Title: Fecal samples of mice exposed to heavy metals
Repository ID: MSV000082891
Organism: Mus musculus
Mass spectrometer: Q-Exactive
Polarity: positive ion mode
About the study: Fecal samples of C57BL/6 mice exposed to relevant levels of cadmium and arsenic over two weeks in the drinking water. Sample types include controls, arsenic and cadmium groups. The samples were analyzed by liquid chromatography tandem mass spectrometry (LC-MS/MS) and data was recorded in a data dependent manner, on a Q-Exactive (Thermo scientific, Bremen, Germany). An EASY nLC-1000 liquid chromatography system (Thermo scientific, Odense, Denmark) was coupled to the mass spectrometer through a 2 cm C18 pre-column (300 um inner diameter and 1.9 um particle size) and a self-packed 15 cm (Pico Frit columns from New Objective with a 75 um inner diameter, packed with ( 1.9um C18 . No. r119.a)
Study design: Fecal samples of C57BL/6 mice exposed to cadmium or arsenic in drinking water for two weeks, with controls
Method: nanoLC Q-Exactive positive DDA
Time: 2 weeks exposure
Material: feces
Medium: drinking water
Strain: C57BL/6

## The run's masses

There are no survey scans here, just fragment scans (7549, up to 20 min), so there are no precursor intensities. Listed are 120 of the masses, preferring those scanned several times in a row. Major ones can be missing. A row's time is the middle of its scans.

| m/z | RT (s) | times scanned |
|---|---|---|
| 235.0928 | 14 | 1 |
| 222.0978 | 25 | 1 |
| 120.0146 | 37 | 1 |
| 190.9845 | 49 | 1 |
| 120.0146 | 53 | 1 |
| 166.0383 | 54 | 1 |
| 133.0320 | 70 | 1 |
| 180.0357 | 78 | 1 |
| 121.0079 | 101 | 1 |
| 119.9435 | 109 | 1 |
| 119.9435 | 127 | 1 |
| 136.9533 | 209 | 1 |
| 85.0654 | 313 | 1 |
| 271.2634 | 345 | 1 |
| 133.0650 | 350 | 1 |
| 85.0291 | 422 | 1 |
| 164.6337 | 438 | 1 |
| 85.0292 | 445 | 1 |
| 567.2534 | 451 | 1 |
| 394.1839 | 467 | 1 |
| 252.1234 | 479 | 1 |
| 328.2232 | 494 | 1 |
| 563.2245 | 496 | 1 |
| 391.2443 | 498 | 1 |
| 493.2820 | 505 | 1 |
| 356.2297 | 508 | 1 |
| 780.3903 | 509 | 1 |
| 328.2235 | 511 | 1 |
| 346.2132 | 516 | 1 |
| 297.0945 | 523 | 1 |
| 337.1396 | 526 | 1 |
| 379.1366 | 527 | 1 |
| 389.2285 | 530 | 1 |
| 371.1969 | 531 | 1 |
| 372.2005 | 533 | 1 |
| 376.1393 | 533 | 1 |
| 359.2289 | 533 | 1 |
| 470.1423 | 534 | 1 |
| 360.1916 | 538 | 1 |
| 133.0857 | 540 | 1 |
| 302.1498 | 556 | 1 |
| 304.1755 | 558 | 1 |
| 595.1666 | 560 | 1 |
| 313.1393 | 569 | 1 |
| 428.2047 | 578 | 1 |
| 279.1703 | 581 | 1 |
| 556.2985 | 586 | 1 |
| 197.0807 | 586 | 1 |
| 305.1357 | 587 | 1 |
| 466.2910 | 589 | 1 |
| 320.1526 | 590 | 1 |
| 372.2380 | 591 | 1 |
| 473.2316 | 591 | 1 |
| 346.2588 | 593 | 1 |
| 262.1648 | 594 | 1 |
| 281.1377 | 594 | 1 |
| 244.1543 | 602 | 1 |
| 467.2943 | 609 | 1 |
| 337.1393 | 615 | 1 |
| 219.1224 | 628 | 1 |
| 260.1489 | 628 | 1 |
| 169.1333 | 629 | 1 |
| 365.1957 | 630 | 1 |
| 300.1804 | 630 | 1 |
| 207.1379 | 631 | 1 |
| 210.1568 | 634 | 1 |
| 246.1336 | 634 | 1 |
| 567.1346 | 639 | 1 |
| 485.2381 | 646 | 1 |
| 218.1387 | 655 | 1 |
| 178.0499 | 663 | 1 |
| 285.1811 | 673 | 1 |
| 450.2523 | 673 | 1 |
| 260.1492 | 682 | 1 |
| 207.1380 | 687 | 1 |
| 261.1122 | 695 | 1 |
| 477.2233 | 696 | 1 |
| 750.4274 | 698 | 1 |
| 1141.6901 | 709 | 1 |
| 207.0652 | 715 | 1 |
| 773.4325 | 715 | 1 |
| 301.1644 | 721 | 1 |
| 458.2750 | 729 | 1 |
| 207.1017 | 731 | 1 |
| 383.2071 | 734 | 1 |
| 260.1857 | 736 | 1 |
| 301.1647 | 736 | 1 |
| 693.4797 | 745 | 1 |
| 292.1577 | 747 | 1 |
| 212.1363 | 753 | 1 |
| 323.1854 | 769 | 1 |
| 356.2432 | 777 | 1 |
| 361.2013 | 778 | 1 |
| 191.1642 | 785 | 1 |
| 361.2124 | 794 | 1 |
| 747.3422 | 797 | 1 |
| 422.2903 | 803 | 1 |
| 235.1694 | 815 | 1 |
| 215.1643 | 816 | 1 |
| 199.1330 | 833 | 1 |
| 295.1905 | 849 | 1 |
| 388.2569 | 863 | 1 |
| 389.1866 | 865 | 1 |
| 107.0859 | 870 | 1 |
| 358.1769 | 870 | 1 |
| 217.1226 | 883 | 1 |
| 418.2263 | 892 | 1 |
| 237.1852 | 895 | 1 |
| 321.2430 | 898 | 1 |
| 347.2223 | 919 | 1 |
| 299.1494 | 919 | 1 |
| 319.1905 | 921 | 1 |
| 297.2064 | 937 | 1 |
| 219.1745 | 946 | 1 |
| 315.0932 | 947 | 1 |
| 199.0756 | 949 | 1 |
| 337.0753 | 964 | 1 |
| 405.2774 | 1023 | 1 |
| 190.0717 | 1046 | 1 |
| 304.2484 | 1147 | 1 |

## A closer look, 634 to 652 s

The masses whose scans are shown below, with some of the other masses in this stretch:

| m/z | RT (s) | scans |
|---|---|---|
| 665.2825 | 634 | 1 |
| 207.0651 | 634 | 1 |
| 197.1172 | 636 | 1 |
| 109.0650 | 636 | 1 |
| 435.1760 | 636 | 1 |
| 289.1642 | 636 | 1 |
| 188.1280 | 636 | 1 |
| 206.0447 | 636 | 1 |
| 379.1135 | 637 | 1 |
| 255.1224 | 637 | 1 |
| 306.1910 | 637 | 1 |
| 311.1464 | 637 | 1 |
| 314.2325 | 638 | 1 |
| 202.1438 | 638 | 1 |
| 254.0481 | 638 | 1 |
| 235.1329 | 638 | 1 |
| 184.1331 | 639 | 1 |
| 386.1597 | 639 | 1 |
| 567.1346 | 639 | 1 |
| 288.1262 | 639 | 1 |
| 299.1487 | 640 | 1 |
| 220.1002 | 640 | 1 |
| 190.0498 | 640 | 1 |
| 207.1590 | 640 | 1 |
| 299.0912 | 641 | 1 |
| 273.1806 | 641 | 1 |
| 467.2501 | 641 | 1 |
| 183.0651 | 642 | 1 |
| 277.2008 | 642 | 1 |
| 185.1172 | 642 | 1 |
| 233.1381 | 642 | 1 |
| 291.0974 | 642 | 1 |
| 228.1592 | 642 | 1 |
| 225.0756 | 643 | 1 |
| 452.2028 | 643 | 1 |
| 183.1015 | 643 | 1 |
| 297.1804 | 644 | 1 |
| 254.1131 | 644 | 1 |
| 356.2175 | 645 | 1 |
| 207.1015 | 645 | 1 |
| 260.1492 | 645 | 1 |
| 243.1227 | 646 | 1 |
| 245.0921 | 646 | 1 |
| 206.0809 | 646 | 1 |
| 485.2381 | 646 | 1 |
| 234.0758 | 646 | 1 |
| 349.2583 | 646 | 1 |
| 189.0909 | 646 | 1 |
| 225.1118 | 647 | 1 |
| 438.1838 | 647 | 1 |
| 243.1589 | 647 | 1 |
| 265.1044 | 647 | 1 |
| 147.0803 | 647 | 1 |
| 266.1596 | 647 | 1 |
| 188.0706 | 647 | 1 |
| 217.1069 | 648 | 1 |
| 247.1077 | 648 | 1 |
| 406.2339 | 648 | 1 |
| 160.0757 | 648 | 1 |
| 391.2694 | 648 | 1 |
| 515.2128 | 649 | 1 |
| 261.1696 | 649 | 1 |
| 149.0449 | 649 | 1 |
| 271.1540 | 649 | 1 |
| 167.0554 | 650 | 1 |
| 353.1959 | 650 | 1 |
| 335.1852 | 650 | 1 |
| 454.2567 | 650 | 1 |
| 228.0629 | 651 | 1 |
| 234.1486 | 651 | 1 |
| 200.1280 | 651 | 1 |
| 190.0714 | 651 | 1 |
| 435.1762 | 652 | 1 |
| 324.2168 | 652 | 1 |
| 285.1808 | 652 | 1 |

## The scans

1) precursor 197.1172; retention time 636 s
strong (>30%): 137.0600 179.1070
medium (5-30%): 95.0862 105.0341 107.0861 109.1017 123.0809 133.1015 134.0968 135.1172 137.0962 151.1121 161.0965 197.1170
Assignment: Tentatively Loliolide, CC1(C)CC(O)CC2(C)OC(=O)C=C12 (C11H16O3, [M+H]+). Estimated probability 0.61.
Assigned peaks: 197.1170 precursor; 179.1070 C11H15O2+ (loss of H2O); 161.0965 C11H13O+ (loss of 2 H2O); 151.1121 C10H15O+ (loss of CH2O2); 137.0962 C9H13O+ (loss of C2H4O2); 137.0600 C8H9O2+ (loss of C3H8O); 135.1172 C10H15+ (loss of CH2O3); 133.1015 C10H13+ (loss of CH2O2 + H2O); 123.0809 C8H11O+ (loss of C3H6O2); 109.1017 C8H13+ (loss of C3H4O3); 107.0861 C8H11+ (loss of C3H6O3); 105.0341 C7H5O+; 95.0862 C7H11+
Candidates for C11H16O3 [M+H]+, with the chance of each: Loliolide, CC1(C)CC(O)CC2(C)OC(=O)C=C12, p=0.61; not listed, p=0.39

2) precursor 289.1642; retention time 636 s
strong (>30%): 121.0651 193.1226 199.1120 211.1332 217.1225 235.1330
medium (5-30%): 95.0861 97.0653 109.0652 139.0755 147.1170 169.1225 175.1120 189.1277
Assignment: Ion C14H25O6+, likely [M+H]+ of C14H24O6; structure open. Estimated probability 0.99.
Assigned peaks: 235.1330 C14H19O3+ (loss of 3 H2O); 217.1225 C14H17O2+; 211.1332 C12H19O3+ (loss of C2H6O3); 199.1120 C14H15O+; 193.1226 C12H17O2+; 189.1277 C13H17O+; 175.1120 C12H15O+; 169.1225 C10H17O2+; 147.1170 C11H15+; 139.0755 C8H11O2+; 121.0651 C8H9O+; 109.0652 C7H9O+; 97.0653 C6H9O+; 95.0861 C7H11+
Candidates for C14H24O6 [M+H]+, with the chance of each: 3,10-dihydroxy-4,9-dimethyldodec-6-enedioic acid, CC(CC=CCC(C)C(O)CC(=O)O)C(O)CC(=O)O, p=0.30; not listed, p=0.70

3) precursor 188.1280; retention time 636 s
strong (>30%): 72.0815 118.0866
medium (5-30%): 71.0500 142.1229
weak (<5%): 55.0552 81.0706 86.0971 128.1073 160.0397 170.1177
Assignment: Ion C9H18NO3+, likely [M+H]+ of C9H17NO3; structure open. Estimated probability 0.98. Likely class: Carboxylic acids and derivatives.
Assigned peaks: 170.1177 C9H16NO2+ (loss of H2O); 142.1229 C8H16NO+ (loss of CH2O2); 118.0866 C5H12NO2+ (loss of C4H6O); 72.0815 C4H10N+; 71.0500 C4H7O+
Candidates for C9H17NO3 [M+H]+, with the chance of each: 2-(butanoylamino)pentanoic acid, CCCC(=O)NC(CCC)C(=O)O, p=0.06; 3-methyl-2-(2-methylpropanoylamino)butanoic acid, CC(C)C(=O)NC(C(=O)O)C(C)C, p=0.06; Val-C4:0, CCCC(=O)NC(C(=O)O)C(C)C (in silico), p=0.04; not listed, p=0.84

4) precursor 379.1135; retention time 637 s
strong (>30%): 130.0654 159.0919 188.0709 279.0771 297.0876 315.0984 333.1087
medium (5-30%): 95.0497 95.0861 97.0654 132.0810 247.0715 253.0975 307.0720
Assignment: Ion C17H19N2O8+, likely [M+H]+ of C17H18N2O8; structure open. Estimated probability 0.95.
Assigned peaks: 333.1087 C16H17N2O6+ (loss of CH2O2); 315.0984 C16H15N2O5+ (loss of CH2O2 + H2O); 307.0720 C17H11N2O4+; 297.0876 C16H13N2O4+; 279.0771 C16H11N2O3+; 253.0975 C15H13N2O2+; 247.0715 C12H11N2O4+; 188.0709 C11H10NO2+; 159.0919 C10H11N2+; 132.0810 C9H10N+; 130.0654 C9H8N+; 97.0654 C6H9O+; 95.0861 C7H11+; 95.0497 C6H7O+
Candidates for C17H18N2O8 [M+H]+, with the chance of each: NC(Cc1c[nH]c2ccccc12)C(=O)OC(=O)CC(O)(CC(=O)O)C(=O)O, p=0.07; O=C(O)CC(O)(CC(=O)O)C(=O)NC(Cc1c[nH]c2ccccc12)C(=O)O (in silico), p=0.06; O=C(O)CC(O)(CC(=O)NC(Cc1c[nH]c2ccccc12)C(=O)O)C(=O)O (in silico), p=0.04; not listed, p=0.83

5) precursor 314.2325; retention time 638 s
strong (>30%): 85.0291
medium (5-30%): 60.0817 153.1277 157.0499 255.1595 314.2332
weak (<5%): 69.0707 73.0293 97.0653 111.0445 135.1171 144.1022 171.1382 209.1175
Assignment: Lipid: CAR 10:1 (C17H31NO4, [M+H]+). Double-bond position and branching are not determined.
Assigned peaks: 314.2332 precursor; 255.1595 C14H23O4+ (loss of C3H9N); 171.1382 C10H19O2+; 157.0499 C7H9O4+; 153.1277 C10H17O+; 85.0291 C4H5O2+; 60.0817 C3H10N+

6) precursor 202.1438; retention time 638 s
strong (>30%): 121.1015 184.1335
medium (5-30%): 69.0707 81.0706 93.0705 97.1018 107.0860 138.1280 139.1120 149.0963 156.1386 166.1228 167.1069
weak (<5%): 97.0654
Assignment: Tentatively 10-amino-10-oxodecanoic acid, NC(=O)CCCCCCCCC(=O)O (C10H19NO3, [M+H]+). Estimated probability 0.62.
Assigned peaks: 184.1335 C10H18NO2+ (loss of H2O); 167.1069 C10H15O2+ (loss of H2O + NH3); 166.1228 C10H16NO+ (loss of 2 H2O); 156.1386 C9H18NO+ (loss of CH2O2); 149.0963 C10H13O+ (loss of 2 H2O + NH3); 139.1120 C9H15O+ (loss of CH5NO2); 138.1280 C9H16N+ (loss of CH2O2 + H2O); 121.1015 C9H13+; 107.0860 C8H11+; 97.1018 C7H13+; 97.0654 C6H9O+; 93.0705 C7H9+; 81.0706 C6H9+; 69.0707 C5H9+
Candidates for C10H19NO3 [M+H]+, with the chance of each: 10-amino-10-oxodecanoic acid, NC(=O)CCCCCCCCC(=O)O, p=0.62; 8-amino-3,6-dimethyl-8-oxooctanoic acid, CC(CCC(C)CC(=O)O)CC(N)=O, p=0.08; not listed, p=0.30

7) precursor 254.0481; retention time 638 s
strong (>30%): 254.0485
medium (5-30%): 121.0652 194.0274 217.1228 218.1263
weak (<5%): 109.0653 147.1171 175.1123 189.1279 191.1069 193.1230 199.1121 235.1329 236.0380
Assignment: Precursor loses H2O to 236.0380, C2H4O2 to 194.0274. Low-mass fragments fit 121.0652 C8H9O+, 109.0653 C7H9O+. No confident formula. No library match.

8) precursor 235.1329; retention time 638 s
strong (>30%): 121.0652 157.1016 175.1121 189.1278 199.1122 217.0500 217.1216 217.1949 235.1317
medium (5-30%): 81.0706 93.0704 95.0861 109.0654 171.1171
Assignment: Precursor loses 2 H2O to 199.1122, CH2O2 to 189.1278, C2H4O2 to 175.1121, CH2O2 + H2O to 171.1171. Low-mass fragments fit 171.1171 C13H15+, 157.1016 C12H13+, 121.0652 C8H9O+, 109.0654 C7H9O+, 95.0861 C7H11+, 93.0704 C7H9+, 81.0706 C6H9+. No confident formula. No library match.

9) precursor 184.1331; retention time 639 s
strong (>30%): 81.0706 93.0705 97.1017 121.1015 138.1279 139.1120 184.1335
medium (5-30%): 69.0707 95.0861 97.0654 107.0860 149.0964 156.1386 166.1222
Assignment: Appears at about the same time as scan 6, and together they fit one molecule, C10H19NO3, as [M+H]+ there and [M+H-H2O]+ here. The ion is then C10H18NO2+.
Assigned peaks: 184.1335 precursor; 156.1386 C9H18NO+ (loss of CO); 149.0964 C10H13O+ (loss of H2O + NH3); 139.1120 C9H15O+ (loss of CH3NO); 138.1279 C9H16N+ (loss of CH2O2); 121.1015 C9H13+ (loss of CH5NO2); 107.0860 C8H11+ (loss of C2H7NO2); 97.1017 C7H13+ (loss of C3H5NO2); 97.0654 C6H9O+ (loss of C4H9NO); 95.0861 C7H11+ (loss of C3H7NO2); 93.0705 C7H9+ (loss of C3H9NO2); 81.0706 C6H9+; 69.0707 C5H9+

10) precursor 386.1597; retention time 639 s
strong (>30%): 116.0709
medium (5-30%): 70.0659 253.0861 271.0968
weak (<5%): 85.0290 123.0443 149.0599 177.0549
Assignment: Ion formula probably C21H24NO6+. Estimated probability 0.54.
Assigned peaks: 271.0968 C16H15O4+; 253.0861 C16H13O3+; 116.0709 C5H10NO2+; 70.0659 C4H8N+

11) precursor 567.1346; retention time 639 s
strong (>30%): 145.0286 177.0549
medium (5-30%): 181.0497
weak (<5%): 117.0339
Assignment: Ion formula probably C25H27O15+. Estimated probability 0.66.
Assigned peaks: 181.0497 C9H9O4+; 177.0549 C10H9O3+; 145.0286 C9H5O2+
Candidates for C25H26O15 [M+H]+, with the chance of each: COc1cc(C=CC(=O)OC(C(=O)O)C(O)C(O)C(OC(=O)c2cc(OC)c(O)c(OC)c2)C(=O)O)ccc1O (in silico), p=0.13; not listed, p=0.87

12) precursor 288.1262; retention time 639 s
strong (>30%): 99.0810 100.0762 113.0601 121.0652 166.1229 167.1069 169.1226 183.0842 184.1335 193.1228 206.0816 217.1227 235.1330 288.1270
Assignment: Low-mass fragments fit 121.0652 C8H9O+, 113.0601 C6H9O2+, 100.0762 C5H10NO+, 99.0810 C6H11O+. No confident formula. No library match.

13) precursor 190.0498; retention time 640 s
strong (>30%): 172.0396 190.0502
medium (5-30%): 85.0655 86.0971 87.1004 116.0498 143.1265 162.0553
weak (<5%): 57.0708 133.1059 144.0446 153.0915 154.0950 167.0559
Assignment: Ion C10H8NO3+, likely [M+H]+ of C10H7NO3; structure open. Estimated probability 0.91.
Assigned peaks: 190.0502 precursor; 172.0396 C10H6NO2+ (loss of H2O); 162.0553 C9H8NO2+ (loss of CO); 116.0498 C8H6N+ (loss of C2H2O3)

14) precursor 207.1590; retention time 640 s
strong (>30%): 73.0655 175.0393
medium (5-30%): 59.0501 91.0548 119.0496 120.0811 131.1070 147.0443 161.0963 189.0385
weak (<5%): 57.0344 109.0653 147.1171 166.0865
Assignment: Ion C10H23O4+, likely [M+H]+ of C10H22O4; structure open. Estimated probability 0.94.
Assigned peaks: 131.1070 C7H15O2+ (loss of C3H8O2); 91.0548 C7H7+; 73.0655 C4H9O+; 59.0501 C3H7O+; 57.0344 C3H5O+
Candidates for C10H22O4 [M+H]+, with the chance of each: COCC(C)OCC(C)OCC(C)O, p=0.22; 2-[2-(2-methoxypropoxy)propoxy]propan-1-ol, COC(C)COC(C)COC(C)CO, p=0.07; 3-[3-(3-methoxypropoxy)propoxy]propan-1-ol, COCCCOCCCOCCCO, p=0.05; not listed, p=0.66

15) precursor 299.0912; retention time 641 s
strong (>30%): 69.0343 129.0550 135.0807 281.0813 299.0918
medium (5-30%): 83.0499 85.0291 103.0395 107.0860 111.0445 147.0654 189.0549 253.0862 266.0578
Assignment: Ion formula probably C17H15O5+. Estimated probability 0.81.
Assigned peaks: 299.0918 precursor; 281.0813 C17H13O4+ (loss of H2O); 266.0578 C16H10O4+•; 253.0862 C16H13O3+ (loss of CH2O2); 189.0549 C11H9O3+; 135.0807 C9H11O+; 129.0550 C6H9O3+; 111.0445 C6H7O2+; 103.0395 C4H7O3+; 85.0291 C4H5O2+; 83.0499 C5H7O+; 69.0343 C4H5O+

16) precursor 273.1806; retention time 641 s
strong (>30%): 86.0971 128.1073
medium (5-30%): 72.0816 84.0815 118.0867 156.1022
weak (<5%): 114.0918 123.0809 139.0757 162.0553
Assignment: Ion C13H25N2O4+, likely [M+H]+ of C13H24N2O4; structure open. Estimated probability 0.95.
Assigned peaks: 156.1022 C8H14NO2+; 128.1073 C7H14NO+; 123.0809 C8H11O+; 118.0867 C5H12NO2+; 114.0918 C6H12NO+; 86.0971 C5H12N+; 84.0815 C5H10N+; 72.0816 C4H10N+

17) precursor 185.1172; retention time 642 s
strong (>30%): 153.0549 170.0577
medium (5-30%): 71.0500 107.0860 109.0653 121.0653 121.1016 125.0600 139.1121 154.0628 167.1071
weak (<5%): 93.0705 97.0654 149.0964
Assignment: Composition C10H17O3+; not identified further. Some main peaks are unassigned, so the spectrum may be mixed.

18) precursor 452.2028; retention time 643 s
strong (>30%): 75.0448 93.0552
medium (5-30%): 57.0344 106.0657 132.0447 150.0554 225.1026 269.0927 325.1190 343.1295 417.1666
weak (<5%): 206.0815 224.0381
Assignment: Ion C21H30N3O8+, likely [M+NH4]+ of C21H26N2O8; structure open. Estimated probability 0.95. Likely class: Benzene and substituted derivatives.
Assigned peaks: 417.1666 C21H25N2O7+ (loss of H2O + NH3); 343.1295 C18H19N2O5+; 325.1190 C18H17N2O4+; 225.1026 C14H13N2O+; 150.0554 C8H8NO2+; 132.0447 C8H6NO+; 106.0657 C7H8N+; 93.0552 C3H9O3+; 75.0448 C3H7O2+; 57.0344 C3H5O+
Candidates for C21H26N2O8 [M+NH4]+, with the chance of each: O=C(Nc1ccc(Cc2ccc(NC(=O)OCC(O)CO)cc2)cc1)OCC(O)CO (in silico), p=0.21; O=C(Nc1ccc(Cc2ccc(NC(=O)OC(CO)CO)cc2)cc1)OC(CO)CO, p=0.06; not listed, p=0.73

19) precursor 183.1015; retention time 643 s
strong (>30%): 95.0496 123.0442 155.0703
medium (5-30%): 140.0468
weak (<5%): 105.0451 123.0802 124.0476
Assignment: Ion C10H15O3+, likely [M+H]+ of C10H14O3; structure open. A better scan would help confirm this. Estimated probability 0.74.
Assigned peaks: 155.0703 C8H11O3+ (loss of C2H4); 140.0468 C7H8O3+•; 123.0442 C7H7O2+ (loss of C3H8O); 95.0496 C6H7O+ (loss of C4H8O2)
Candidates for C10H14O3 [M+H]+, with the chance of each: Ramulosin, CC1CC2CCCC(O)=C2C(=O)O1, p=0.09; Xylariolide F, Cc1oc(=O)ccc1CCC(C)O, p=0.04; not listed, p=0.87

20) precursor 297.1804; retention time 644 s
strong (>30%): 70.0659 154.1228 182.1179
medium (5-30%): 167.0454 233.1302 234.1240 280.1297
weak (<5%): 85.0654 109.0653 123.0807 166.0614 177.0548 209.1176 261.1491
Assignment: Ion C15H25N2O4+, likely [M+H]+ of C15H24N2O4; structure open. Estimated probability 0.93.
Assigned peaks: 233.1302 C13H17N2O2+; 182.1179 C10H16NO2+; 167.0454 C7H7N2O3+; 154.1228 C9H16NO+; 70.0659 C4H8N+

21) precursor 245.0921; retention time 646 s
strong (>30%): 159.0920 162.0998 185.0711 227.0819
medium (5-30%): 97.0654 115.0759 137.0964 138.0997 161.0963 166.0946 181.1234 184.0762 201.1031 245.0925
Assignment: Ion formula probably C13H13N2O3+. Estimated probability 0.85.
Assigned peaks: 245.0925 precursor; 227.0819 C13H11N2O2+ (loss of H2O); 201.1031 C12H13N2O+ (loss of CO2); 185.0711 C11H9N2O+ (loss of C2H4O2); 184.0762 C12H10NO+ (loss of CH3NO2); 159.0920 C10H11N2+ (loss of C3H2O3); 97.0654 C6H9O+

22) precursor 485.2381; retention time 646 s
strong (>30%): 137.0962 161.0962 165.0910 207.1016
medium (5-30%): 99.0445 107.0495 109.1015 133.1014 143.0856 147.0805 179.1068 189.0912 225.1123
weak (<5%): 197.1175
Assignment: Composition C24H37O10+; not identified further. Estimated probability 0.91.
Assigned peaks: 225.1123 C12H17O4+; 207.1016 C12H15O3+; 189.0912 C12H13O2+; 179.1068 C11H15O2+; 165.0910 C10H13O2+; 161.0962 C11H13O+; 147.0805 C10H11O+; 143.0856 C11H11+; 137.0962 C9H13O+; 133.1014 C10H13+; 109.1015 C8H13+; 107.0495 C7H7O+; 99.0445 C5H7O2+

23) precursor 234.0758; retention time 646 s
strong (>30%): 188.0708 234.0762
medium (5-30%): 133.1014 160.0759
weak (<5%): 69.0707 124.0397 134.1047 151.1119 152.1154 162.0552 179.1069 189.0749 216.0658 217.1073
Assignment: Ion C12H12NO4+, likely [M+H]+ of C12H11NO4; structure open. Estimated probability 0.91.
Assigned peaks: 234.0762 precursor; 188.0708 C11H10NO2+ (loss of CH2O2); 160.0759 C10H10NO+ (loss of C2H2O3)

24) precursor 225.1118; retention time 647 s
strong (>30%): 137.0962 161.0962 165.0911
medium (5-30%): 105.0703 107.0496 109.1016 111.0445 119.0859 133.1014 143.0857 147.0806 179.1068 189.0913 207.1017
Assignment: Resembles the [M+H]+ spectrum of Hydroxyphenyllactic acid (O=C(O)C(O)Cc1ccc(O)cc1, m/z 183.0652); the precursor differs by +C3H6. So [M+H]+ of C12H16O4. The formula is firmer than the structure.
Assigned peaks: 207.1017 C12H15O3+ (loss of H2O); 189.0913 C12H13O2+ (loss of 2 H2O); 179.1068 C11H15O2+ (loss of CH2O2); 165.0911 C10H13O2+ (loss of C2H4O2); 161.0962 C11H13O+ (loss of CH2O2 + H2O); 147.0806 C10H11O+ (loss of C2H6O3); 137.0962 C9H13O+ (loss of C3H4O3); 133.1014 C10H13+ (loss of C2H4O4); 109.1016 C8H13+; 107.0496 C7H7O+

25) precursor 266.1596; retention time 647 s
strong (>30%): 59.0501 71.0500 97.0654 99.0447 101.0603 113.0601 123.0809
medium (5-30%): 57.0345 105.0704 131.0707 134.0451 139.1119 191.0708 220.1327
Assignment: Composition C11H24NO6+; not identified further. A better scan would help confirm this. Estimated probability 0.90.
Assigned peaks: 139.1119 C9H15O+; 131.0707 C6H11O3+; 123.0809 C8H11O+; 113.0601 C6H9O2+; 105.0704 C8H9+; 101.0603 C5H9O2+; 99.0447 C5H7O2+; 97.0654 C6H9O+; 71.0500 C4H7O+; 59.0501 C3H7O+; 57.0345 C3H5O+

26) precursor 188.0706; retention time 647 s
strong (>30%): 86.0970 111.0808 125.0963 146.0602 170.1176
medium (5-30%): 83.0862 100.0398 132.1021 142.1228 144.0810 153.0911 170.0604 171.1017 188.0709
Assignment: Ion formula probably C11H10NO2+. A better scan would help confirm this. Some main peaks are unassigned, so the spectrum may be mixed.

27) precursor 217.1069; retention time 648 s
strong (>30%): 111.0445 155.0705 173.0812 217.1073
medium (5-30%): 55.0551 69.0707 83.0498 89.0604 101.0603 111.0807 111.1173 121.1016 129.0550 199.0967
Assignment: Tentatively Lactone G (AA-DEG), O=C1CCCCC(=O)OCCOCCO1 (C10H16O5, [M+H]+). Estimated probability 0.60.
Assigned peaks: 217.1073 precursor; 199.0967 C10H15O4+ (loss of H2O); 173.0812 C8H13O4+ (loss of C2H4O); 155.0705 C8H11O3+ (loss of C2H6O2); 129.0550 C6H9O3+ (loss of C4H8O2); 121.1016 C9H13+ (loss of CH4O5); 111.1173 C8H15+; 111.0807 C7H11O+; 111.0445 C6H7O2+; 101.0603 C5H9O2+; 89.0604 C4H9O2+; 83.0498 C5H7O+; 69.0707 C5H9+; 55.0551 C4H7+
Candidates for C10H16O5 [M+H]+, with the chance of each: Lactone G (AA-DEG), O=C1CCCCC(=O)OCCOCCO1, p=0.60; not listed, p=0.40

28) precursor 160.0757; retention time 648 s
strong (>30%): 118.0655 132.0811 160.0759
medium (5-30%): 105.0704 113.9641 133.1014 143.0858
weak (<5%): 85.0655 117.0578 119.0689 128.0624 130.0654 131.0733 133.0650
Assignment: Composition C10H10NO+; not identified further. May be an in-source fragment. Estimated probability 1.00.
Assigned peaks: 160.0759 precursor; 132.0811 C9H10N+ (loss of CO); 118.0655 C8H8N+ (loss of C2H2O); 105.0704 C8H9+ (loss of C2HNO)

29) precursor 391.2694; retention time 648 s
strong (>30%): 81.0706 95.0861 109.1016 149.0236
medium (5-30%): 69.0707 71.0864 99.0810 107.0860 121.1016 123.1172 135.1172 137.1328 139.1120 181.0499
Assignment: Low-mass fragments fit 137.1328 C10H17+, 135.1172 C10H15+, 123.1172 C9H15+, 121.1016 C9H13+, 109.1016 C8H13+, 107.0860 C8H11+, 99.0810 C6H11O+, 95.0861 C7H11+, 81.0706 C6H9+, 71.0864 C5H11+, 69.0707 C5H9+. No confident formula. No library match.

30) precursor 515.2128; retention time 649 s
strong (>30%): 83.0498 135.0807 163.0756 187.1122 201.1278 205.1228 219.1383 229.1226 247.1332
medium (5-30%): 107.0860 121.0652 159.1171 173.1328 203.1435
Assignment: Ion formula probably C24H35O12+. Estimated probability 0.63.
Assigned peaks: 247.1332 C15H19O3+; 229.1226 C15H17O2+; 219.1383 C14H19O2+; 205.1228 C13H17O2+; 203.1435 C14H19O+; 201.1278 C14H17O+; 187.1122 C13H15O+; 173.1328 C13H17+; 163.0756 C10H11O2+; 159.1171 C12H15+; 135.0807 C9H11O+; 121.0652 C8H9O+; 107.0860 C8H11+; 83.0498 C5H7O+

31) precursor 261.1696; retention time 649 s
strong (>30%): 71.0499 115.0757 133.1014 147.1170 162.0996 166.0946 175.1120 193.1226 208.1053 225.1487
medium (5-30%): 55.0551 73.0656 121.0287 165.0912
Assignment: Ion C13H25O5+, likely [M+H]+ of C13H24O5; structure open. Estimated probability 0.80.
Assigned peaks: 225.1487 C13H21O3+ (loss of 2 H2O); 193.1226 C12H17O2+; 175.1120 C12H15O+; 165.0912 C10H13O2+; 147.1170 C11H15+; 133.1014 C10H13+; 121.0287 C7H5O2+; 115.0757 C6H11O2+; 73.0656 C4H9O+; 71.0499 C4H7O+; 55.0551 C4H7+

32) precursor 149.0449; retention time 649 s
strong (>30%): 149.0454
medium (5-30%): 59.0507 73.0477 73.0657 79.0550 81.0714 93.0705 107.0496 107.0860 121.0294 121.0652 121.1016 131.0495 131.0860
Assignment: Low-mass fragments fit 79.0550 C6H7+, 73.0657 C4H9O+. No confident formula. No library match.

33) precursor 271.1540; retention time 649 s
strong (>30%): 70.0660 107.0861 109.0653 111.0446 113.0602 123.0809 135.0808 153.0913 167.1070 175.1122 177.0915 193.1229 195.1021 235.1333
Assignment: Precursor loses 2 H2O to 235.1333. Low-mass fragments fit 123.0809 C8H11O+, 113.0602 C6H9O2+, 111.0446 C6H7O2+, 109.0653 C7H9O+, 107.0861 C8H11+, 70.0660 C4H8N+. No confident formula. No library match.

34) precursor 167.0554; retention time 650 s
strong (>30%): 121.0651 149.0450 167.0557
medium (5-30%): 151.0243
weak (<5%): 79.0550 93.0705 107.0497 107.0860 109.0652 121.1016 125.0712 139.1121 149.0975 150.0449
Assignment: Reads as siloxane background ion. Estimated probability 0.95.

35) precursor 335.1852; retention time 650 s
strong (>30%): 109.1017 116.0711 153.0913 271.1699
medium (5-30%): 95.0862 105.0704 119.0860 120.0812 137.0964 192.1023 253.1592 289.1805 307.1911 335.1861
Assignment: Precursor loses CO to 307.1911, CH2O2 to 289.1805, CH2O2 + H2O to 271.1699. Low-mass fragments fit 120.0812 C8H10N+, 119.0860 C9H11+, 116.0711 C5H10NO2+, 109.1017 C8H13+, 105.0704 C8H9+, 95.0862 C7H11+. No confident formula. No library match.

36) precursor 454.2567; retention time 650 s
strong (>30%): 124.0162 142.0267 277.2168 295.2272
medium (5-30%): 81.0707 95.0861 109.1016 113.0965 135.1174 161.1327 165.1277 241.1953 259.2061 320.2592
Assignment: Low-mass fragments fit 161.1327 C12H17+, 135.1174 C10H15+, 113.0965 C7H13O+, 109.1016 C8H13+, 95.0861 C7H11+, 81.0707 C6H9+. Formula candidates: C20H41NO8P+ 0.39. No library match.

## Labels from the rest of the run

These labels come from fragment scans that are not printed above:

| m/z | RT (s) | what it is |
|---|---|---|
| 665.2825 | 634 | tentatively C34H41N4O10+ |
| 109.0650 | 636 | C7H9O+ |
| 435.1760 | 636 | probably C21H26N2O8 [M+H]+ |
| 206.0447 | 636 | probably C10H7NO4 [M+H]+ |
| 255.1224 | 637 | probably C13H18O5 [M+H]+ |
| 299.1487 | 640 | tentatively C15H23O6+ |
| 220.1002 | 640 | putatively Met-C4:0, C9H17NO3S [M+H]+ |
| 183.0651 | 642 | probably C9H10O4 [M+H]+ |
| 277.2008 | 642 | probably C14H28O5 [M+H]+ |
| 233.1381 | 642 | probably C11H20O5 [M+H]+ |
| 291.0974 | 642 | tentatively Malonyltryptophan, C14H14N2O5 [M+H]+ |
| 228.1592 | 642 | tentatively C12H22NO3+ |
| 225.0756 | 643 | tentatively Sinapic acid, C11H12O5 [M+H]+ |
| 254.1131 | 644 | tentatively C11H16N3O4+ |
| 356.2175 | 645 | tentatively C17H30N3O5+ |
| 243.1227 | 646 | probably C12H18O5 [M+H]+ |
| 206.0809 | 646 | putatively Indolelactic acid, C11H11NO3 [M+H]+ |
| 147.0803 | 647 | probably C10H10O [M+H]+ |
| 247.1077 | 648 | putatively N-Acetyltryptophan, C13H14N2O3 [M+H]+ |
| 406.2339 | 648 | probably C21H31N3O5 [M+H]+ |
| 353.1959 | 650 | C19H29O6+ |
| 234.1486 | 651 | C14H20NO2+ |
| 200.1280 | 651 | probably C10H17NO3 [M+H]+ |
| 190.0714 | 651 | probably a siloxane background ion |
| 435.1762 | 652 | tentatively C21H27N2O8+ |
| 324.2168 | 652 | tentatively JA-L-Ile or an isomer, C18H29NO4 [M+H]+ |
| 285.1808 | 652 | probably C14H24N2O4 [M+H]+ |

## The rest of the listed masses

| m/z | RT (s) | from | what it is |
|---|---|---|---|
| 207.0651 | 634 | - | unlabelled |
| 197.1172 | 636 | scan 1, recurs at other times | tentatively Loliolide, C11H16O3 [M+H]+ (perhaps background, or a peak's tail) |
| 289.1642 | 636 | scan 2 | probably C14H24O6 [M+H]+ |
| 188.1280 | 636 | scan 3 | probably C9H17NO3 [M+H]+ |
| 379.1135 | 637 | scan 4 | probably C17H18N2O8 [M+H]+ |
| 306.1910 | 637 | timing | probably [M+NH4]+ of the molecule that gives 289.1642 (C14H24O6) |
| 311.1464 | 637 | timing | probably [M+Na]+ of the molecule that gives 289.1642 (C14H24O6) |
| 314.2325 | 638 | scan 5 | CAR 10:1, C17H31NO4 [M+H]+ |
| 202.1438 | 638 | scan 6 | tentatively 10-amino-10-oxodecanoic acid, C10H19NO3 [M+H]+ |
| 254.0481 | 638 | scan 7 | unlabelled |
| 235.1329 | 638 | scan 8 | unlabelled |
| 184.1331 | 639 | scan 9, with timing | probably [M+H-H2O]+ of the molecule that gives 202.1438 (tentatively 10-amino-10-oxodecanoic acid) |
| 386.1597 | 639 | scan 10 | tentatively C21H24NO6+ |
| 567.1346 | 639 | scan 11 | tentatively C25H27O15+ |
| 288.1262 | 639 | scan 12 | unlabelled |
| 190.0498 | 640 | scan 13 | probably C10H7NO3 [M+H]+ |
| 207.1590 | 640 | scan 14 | probably C10H22O4 [M+H]+ |
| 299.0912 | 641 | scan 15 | tentatively C17H15O5+ |
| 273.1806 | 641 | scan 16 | probably C13H24N2O4 [M+H]+ |
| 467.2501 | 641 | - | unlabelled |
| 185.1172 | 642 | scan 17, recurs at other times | probably C10H17O3+ (the spectrum may be mixed) (perhaps background, or a peak's tail) |
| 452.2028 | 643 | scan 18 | probably C21H26N2O8 [M+NH4]+ |
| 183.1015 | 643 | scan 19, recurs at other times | probably C10H14O3 [M+H]+ (perhaps background, or a peak's tail) |
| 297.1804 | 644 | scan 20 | probably C15H24N2O4 [M+H]+ |
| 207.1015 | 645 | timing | probably [M+H-2H2O]+ of the molecule that gives 243.1227 (C12H18O5) |
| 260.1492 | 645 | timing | probably [M+NH4]+ of the molecule that gives 243.1227 (C12H18O5) |
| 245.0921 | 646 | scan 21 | tentatively C13H13N2O3+ |
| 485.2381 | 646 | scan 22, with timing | probably [2M+H]+ of the molecule that gives 243.1227 (C12H18O5) |
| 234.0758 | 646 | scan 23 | probably C12H11NO4 [M+H]+ |
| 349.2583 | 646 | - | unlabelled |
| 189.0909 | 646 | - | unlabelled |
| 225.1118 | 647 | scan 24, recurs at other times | probably C12H16O4 [M+H]+ (perhaps background, or a peak's tail) |
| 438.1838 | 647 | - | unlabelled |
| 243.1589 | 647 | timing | probably [M+H-H2O]+ of the molecule that gives 261.1696 (C13H24O5) |
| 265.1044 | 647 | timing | probably [M+Na]+ of the molecule that gives 243.1227 (C12H18O5) |
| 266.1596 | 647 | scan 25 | probably C11H24NO6+ |
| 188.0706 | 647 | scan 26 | tentatively C11H10NO2+ (the spectrum may be mixed) |
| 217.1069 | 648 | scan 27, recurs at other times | tentatively Lactone G (AA-DEG), C10H16O5 [M+H]+, usually a lab contaminant (perhaps background, or a peak's tail) |
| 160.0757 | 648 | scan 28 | C10H10NO+ |
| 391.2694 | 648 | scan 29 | unlabelled |
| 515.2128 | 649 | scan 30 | tentatively C24H35O12+ |
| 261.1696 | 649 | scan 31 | probably C13H24O5 [M+H]+ |
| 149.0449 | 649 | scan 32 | unlabelled |
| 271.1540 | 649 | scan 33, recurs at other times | unlabelled (perhaps background, or a peak's tail) |
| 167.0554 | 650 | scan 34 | probably a siloxane background ion |
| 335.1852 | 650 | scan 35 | unlabelled |
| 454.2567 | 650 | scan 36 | unlabelled |
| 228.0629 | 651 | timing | probably [M+Na]+ of the molecule that gives 206.0809 (putatively Indolelactic acid) |

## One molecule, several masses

- At 636 s, 3 masses probably come from one molecule, C14H24O6: 289.1642 [M+H]+, 311.1464 [M+Na]+ and 306.1910 [M+NH4]+.
- At 638 s, 2 masses probably come from one molecule, tentatively 10-amino-10-oxodecanoic acid (C10H19NO3): 202.1438 [M+H]+ and 184.1331 [M+H-H2O]+.
- At 646 s, 5 masses probably come from one molecule, C12H18O5: 243.1227 [M+H]+, 265.1044 [M+Na]+, 260.1492 [M+NH4]+, 207.1015 [M+H-2H2O]+ and 485.2381 [2M+H]+.
- At 646 s, 2 masses probably come from one molecule, putatively Indolelactic acid (C11H11NO3): 206.0809 [M+H]+ and 228.0629 [M+Na]+.
- At 649 s, 2 masses probably come from one molecule, C13H24O5: 261.1696 [M+H]+ and 243.1589 [M+H-H2O]+.